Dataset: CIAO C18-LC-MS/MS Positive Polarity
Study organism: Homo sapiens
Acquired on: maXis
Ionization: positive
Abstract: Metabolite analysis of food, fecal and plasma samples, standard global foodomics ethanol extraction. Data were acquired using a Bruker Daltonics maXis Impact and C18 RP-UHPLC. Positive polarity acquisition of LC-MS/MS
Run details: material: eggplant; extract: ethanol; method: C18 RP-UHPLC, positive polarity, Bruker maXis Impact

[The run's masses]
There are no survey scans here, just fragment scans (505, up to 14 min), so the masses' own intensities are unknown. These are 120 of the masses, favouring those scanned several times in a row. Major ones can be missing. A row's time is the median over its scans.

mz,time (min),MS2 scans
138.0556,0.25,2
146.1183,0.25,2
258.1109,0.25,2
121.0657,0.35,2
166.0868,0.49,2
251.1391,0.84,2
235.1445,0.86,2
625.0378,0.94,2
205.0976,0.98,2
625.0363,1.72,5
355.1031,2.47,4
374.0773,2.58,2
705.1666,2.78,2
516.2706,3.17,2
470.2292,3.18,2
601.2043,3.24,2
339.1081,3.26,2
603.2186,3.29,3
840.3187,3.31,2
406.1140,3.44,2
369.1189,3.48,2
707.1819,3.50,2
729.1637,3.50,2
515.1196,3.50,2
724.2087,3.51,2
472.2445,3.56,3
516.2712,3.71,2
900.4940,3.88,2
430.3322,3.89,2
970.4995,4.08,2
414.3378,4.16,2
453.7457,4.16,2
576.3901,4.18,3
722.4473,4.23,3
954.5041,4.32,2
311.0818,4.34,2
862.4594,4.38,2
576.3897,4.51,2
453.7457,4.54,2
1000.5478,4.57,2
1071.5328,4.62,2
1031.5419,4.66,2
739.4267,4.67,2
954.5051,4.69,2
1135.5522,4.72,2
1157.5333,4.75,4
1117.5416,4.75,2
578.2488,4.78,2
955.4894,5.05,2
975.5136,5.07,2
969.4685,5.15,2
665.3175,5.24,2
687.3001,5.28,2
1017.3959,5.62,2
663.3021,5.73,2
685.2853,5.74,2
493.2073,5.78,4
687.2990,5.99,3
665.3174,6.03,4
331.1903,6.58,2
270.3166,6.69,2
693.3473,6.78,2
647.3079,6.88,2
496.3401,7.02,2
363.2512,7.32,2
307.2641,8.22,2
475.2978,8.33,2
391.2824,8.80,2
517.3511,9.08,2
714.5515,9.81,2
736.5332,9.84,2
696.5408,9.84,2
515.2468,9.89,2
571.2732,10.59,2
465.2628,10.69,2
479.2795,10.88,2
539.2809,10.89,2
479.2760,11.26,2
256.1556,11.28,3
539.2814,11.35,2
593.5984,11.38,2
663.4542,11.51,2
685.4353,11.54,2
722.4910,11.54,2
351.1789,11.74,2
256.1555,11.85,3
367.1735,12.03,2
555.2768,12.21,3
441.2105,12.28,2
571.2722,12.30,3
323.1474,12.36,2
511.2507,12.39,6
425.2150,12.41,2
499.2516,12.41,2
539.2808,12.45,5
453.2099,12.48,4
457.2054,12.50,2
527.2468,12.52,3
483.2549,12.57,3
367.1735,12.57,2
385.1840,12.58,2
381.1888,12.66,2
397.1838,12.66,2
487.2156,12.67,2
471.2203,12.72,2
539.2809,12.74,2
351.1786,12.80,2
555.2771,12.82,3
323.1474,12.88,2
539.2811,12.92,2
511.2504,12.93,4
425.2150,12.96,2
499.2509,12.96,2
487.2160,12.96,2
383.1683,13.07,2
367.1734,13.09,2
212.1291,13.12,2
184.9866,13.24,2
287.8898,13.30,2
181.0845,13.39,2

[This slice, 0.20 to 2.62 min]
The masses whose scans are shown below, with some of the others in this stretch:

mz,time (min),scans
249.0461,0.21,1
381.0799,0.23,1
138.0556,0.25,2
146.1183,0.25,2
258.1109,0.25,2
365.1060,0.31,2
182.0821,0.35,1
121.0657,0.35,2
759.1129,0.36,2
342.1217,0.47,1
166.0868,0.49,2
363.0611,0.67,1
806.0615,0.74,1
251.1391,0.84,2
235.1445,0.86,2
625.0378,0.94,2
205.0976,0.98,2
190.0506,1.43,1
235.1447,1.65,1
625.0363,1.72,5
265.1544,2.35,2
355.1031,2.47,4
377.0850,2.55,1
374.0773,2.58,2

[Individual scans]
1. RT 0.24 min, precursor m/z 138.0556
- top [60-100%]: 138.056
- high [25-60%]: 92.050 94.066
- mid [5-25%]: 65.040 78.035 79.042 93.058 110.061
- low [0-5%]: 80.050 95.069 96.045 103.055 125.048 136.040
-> The ion is C7H8NO2+. Confidence 1.00. Likely class: Pyridines and derivatives.
Annotated peaks: m/z 65.040 C5H5+ (loss of C2H3NO2); m/z 78.035 C5H4N+ (loss of C2H4O2); m/z 92.050 C6H6N+ (loss of CH2O2); m/z 94.066 C6H8N+ (loss of CO2); m/z 96.045 C5H6NO+ (loss of C2H2O); m/z 110.061 C6H8NO+ (loss of CO); m/z 138.056 precursor

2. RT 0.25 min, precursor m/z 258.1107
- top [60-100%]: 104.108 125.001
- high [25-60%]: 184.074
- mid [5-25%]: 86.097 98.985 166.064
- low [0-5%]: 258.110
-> Level 2: Glycero-3-phosphocholine | C8H20NO6P | [M+H]+ | C[N+](C)(C)CCOP(=O)([O-])OCC(O)CO. Compound class: Lipids and lipid-like molecules / Glycerophospholipids.
Annotated peaks: m/z 86.097 C5H12N+ (loss of C3H9O6P); m/z 98.985 H4O4P+ (loss of C8H17NO2); m/z 104.108 C5H14NO+ choline; m/z 125.001 C2H6O4P+ (loss of C6H15NO2); m/z 166.064 C5H13NO3P+ (piece *P(=O)([O-])OCC[N+](C)(C)C); m/z 184.074 C5H15NO4P+ phosphocholine head group; m/z 258.110 precursor

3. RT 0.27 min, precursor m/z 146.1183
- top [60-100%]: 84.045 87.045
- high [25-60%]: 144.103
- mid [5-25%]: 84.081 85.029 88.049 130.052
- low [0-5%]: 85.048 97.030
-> The ion is C7H16NO2+. Confidence 0.99.
Annotated peaks: m/z 84.045 C4H6NO+; m/z 84.081 C5H10N+ (loss of C2H6O2); m/z 87.045 C4H7O2+ (loss of C3H9N)

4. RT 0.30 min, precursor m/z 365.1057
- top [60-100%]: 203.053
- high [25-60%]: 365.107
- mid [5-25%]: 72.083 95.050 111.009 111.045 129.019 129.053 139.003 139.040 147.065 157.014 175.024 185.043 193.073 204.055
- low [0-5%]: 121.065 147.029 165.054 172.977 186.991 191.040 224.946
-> Likely formula C12H22O11 ([M+Na]+, ion C12H22NaO11+). Confidence 0.70.
Annotated peaks: m/z 95.050 C6H7O+; m/z 111.009 C5H3O3+; m/z 111.045 C6H7O2+; m/z 121.065 C8H9O+; m/z 129.019 C5H5O4+; m/z 129.053 C4H10NaO3+; m/z 139.040 C7H7O3+; m/z 147.065 C6H11O4+; m/z 157.014 C6H5O5+; m/z 185.043 C6H10NaO5+ (loss of C6H12O6); m/z 193.073 C7H13O6+ (loss of C5H9NaO5); m/z 203.053 C6H12NaO6+ (loss of C6H10O5); m/z 365.107 precursor

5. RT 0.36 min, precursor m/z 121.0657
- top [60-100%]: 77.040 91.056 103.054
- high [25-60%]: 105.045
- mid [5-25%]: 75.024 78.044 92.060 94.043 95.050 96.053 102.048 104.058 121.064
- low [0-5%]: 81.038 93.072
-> The ion is C8H9O+. Confidence 1.00.
Annotated peaks: m/z 77.040 C6H5+ (loss of C2H4O); m/z 91.056 C7H7+ (loss of CH2O); m/z 93.072 C7H9+ (loss of CO); m/z 95.050 C6H7O+ (loss of C2H2); m/z 103.054 C8H7+ (loss of H2O); m/z 121.064 precursor

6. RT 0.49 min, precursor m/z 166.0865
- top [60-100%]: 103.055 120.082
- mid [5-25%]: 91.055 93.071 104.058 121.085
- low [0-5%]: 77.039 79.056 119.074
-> Phenylalanine, C9H11NO2, [M+H]+, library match (level 2). SMILES NC(Cc1ccccc1)C(=O)O. Compound class: Carboxylic acids and derivatives.
Annotated peaks: m/z 79.056 C6H7+ (piece *c1ccccc1); m/z 91.055 C7H7+ benzyl/tropylium; m/z 93.071 C7H9+ (piece *Cc1ccccc1); m/z 103.055 C8H7+ (loss of CH5NO2); m/z 120.082 C8H10N+ phenylalanine immonium

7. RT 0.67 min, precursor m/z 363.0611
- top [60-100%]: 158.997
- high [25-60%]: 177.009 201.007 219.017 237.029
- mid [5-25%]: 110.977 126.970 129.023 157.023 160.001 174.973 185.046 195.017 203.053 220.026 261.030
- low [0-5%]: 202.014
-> Candidate ion formulas, none certain: C12H16N2O9P+ 0.21. Neutral losses: C6H10O5 to 201.007.

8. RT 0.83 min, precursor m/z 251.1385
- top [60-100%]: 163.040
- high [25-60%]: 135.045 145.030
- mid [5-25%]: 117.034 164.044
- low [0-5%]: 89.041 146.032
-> [M+H]+ of C13H18N2O3, probably Caffeoyl putrescin, NCCCCNC(=O)C=Cc1ccc(O)c(O)c1. Confidence 0.88. Likely class: Cinnamic acids and derivatives.
Ranked candidates for C13H18N2O3 [M+H]+: Caffeoyl putrescin, NCCCCNC(=O)C=Cc1ccc(O)c(O)c1, p=88%; none of these, p=12%
Annotated peaks: m/z 89.041 C7H5+ (loss of C6H14N2O3); m/z 117.034 C8H5O+ (loss of C5H14N2O2); m/z 135.045 C8H7O2+ (piece *C=Cc1ccc(O)c(O)c1); m/z 163.040 C9H7O3+ caffeoyl acylium

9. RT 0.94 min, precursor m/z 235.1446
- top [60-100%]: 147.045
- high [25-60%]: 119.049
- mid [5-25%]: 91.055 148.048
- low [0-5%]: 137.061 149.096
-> Tentatively Coumaroyl putrescin, NCCCCNC(=O)C=Cc1ccc(O)cc1 (C13H18N2O2, [M+H]+). Confidence 0.58. Likely class: Cinnamic acids and derivatives.
Ranked candidates for C13H18N2O2 [M+H]+: Coumaroyl putrescin, NCCCCNC(=O)C=Cc1ccc(O)cc1, p=58%; none of these, p=42%
Annotated peaks: m/z 91.055 C7H7+ (loss of C6H12N2O2); m/z 119.049 C8H7O+ (loss of C5H12N2O); m/z 137.061 C8H9O2+ (loss of C5H10N2); m/z 147.045 C9H7O2+ (loss of C4H12N2)

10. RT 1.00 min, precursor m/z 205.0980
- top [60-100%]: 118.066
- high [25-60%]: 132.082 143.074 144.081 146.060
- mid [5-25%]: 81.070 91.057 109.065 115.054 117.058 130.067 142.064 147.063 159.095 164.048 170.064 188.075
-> Level 2: Tryptophan | C11H12N2O2 | [M+H]+ | NC(Cc1c[nH]c2ccccc12)C(=O)O. (Organoheterocyclic compounds > Indoles and derivatives).
Annotated peaks: m/z 115.054 C9H7+ (loss of C2H6N2O2); m/z 118.066 C8H8N+ (piece *c1c[nH]c2ccccc12); m/z 130.067 C9H8N+ indolylmethyl (quinolinium); m/z 132.082 C9H10N+ (piece *Cc1c[nH]c2ccccc12); m/z 144.081 C10H10N+ (loss of CH3NO2); m/z 146.060 C9H8NO+ (loss of C2H5NO)

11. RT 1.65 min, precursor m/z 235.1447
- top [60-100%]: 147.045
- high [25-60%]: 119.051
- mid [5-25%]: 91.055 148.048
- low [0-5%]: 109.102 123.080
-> Tentatively Coumaroyl putrescin, NCCCCNC(=O)C=Cc1ccc(O)cc1 (C13H18N2O2, [M+H]+). Confidence 0.58. Likely class: Cinnamic acids and derivatives.
Ranked candidates for C13H18N2O2 [M+H]+: Coumaroyl putrescin, NCCCCNC(=O)C=Cc1ccc(O)cc1, p=58%; none of these, p=42%
Annotated peaks: m/z 91.055 C7H7+ (loss of C6H12N2O2); m/z 119.051 C8H7O+ (loss of C5H12N2O); m/z 147.045 C9H7O2+ (loss of C4H12N2)

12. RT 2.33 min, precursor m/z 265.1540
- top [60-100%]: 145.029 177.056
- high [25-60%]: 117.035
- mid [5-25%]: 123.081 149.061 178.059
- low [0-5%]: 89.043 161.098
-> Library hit: Feruloylputrescine; C14H20N2O3; [M+H]+; COc1cc(C=CC(=O)NCCCCN)ccc1O. (Phenylpropanoids and polyketides / Cinnamic acids and derivatives).
Annotated peaks: m/z 117.035 C8H5O+ (loss of C6H16N2O2); m/z 145.029 C9H5O2+; m/z 149.061 C9H9O2+ (piece *C=Cc1ccc(O)c(OC)c1); m/z 177.056 C10H9O3+ feruloyl acylium

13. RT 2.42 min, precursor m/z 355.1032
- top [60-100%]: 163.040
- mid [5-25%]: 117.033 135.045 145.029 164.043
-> C16H18O9, seen as [M+H]+. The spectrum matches Chlorogenic Acid, O=C(C=Cc1ccc(O)c(O)c1)OC1CC(O)(C(=O)O)CC(O)C1O (MSI level 2). Could also be Cryptochlorogenic acid (O=C(C=Cc1ccc(O)c(O)c1)OC1C(O)CC(O)(C(=O)O)CC1O). Compound class: Organooxygen compounds.
Annotated peaks: m/z 117.033 C8H5O+; m/z 135.045 C8H7O2+; m/z 145.029 C9H5O2+; m/z 163.040 C9H7O3+ (loss of C7H12O6)

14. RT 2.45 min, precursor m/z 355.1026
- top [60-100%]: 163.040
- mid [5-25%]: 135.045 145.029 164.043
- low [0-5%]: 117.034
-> [M+H]+ of Chlorogenic Acid (C16H18O9); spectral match. O=C(C=Cc1ccc(O)c(O)c1)OC1CC(O)(C(=O)O)CC(O)C1O The isomer Cryptochlorogenic acid (O=C(C=Cc1ccc(O)c(O)c1)OC1C(O)CC(O)(C(=O)O)CC1O) fits about as well. (Organooxygen compounds).
Annotated peaks: m/z 117.034 C8H5O+; m/z 135.045 C8H7O2+; m/z 145.029 C9H5O2+; m/z 163.040 C9H7O3+ (loss of C7H12O6)

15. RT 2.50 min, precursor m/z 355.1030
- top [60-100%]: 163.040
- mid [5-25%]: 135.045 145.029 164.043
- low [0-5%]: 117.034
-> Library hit: Chlorogenic Acid; C16H18O9; [M+H]+; O=C(C=Cc1ccc(O)c(O)c1)OC1CC(O)(C(=O)O)CC(O)C1O. Could also be Cryptochlorogenic acid (O=C(C=Cc1ccc(O)c(O)c1)OC1C(O)CC(O)(C(=O)O)CC1O). Belongs to Organooxygen compounds.
Annotated peaks: m/z 117.034 C8H5O+; m/z 135.045 C8H7O2+; m/z 145.029 C9H5O2+; m/z 163.040 C9H7O3+ (loss of C7H12O6)

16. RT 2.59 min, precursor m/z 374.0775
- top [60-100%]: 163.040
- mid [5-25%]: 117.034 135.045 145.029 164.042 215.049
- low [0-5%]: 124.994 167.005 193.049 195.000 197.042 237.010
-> Unassigned.

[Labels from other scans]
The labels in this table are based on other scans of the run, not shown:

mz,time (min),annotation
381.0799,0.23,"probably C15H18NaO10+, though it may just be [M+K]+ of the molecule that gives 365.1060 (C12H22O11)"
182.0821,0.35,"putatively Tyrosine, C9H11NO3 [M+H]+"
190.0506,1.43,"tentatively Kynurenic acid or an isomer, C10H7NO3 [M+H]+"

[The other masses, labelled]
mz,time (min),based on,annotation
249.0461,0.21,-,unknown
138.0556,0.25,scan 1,C7H8NO2+
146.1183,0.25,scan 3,C7H16NO2+
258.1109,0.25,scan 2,"putatively Glycero-3-phosphocholine, C8H20NO6P [M+H]+"
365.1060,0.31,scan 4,probably C12H22O11 [M+Na]+
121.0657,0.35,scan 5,C8H9O+
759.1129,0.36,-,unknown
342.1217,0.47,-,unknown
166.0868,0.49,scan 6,"putatively Phenylalanine, C9H11NO2 [M+H]+"
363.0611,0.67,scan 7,unknown
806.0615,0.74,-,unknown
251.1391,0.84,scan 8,"likely Caffeoyl putrescin, C13H18N2O3 [M+H]+"
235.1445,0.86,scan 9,"tentatively Coumaroyl putrescin, C13H18N2O2 [M+H]+"
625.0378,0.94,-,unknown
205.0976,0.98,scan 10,"putatively Tryptophan, C11H12N2O2 [M+H]+"
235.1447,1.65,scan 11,"tentatively Coumaroyl putrescin, C13H18N2O2 [M+H]+"
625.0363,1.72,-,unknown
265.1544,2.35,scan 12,"putatively Feruloylputrescine, C14H20N2O3 [M+H]+"
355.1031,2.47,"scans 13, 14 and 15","putatively Chlorogenic Acid or an isomer, C16H18O9 [M+H]+"
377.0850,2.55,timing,probably [M+Na]+ of the molecule that gives 355.1031 (putatively Chlorogenic Acid or an isomer)
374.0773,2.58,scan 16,unknown

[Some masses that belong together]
- At 2.47 min, 2 masses probably come from one molecule, putatively Chlorogenic Acid or an isomer (C16H18O9): 355.1031 [M+H]+ and 377.0850 [M+Na]+.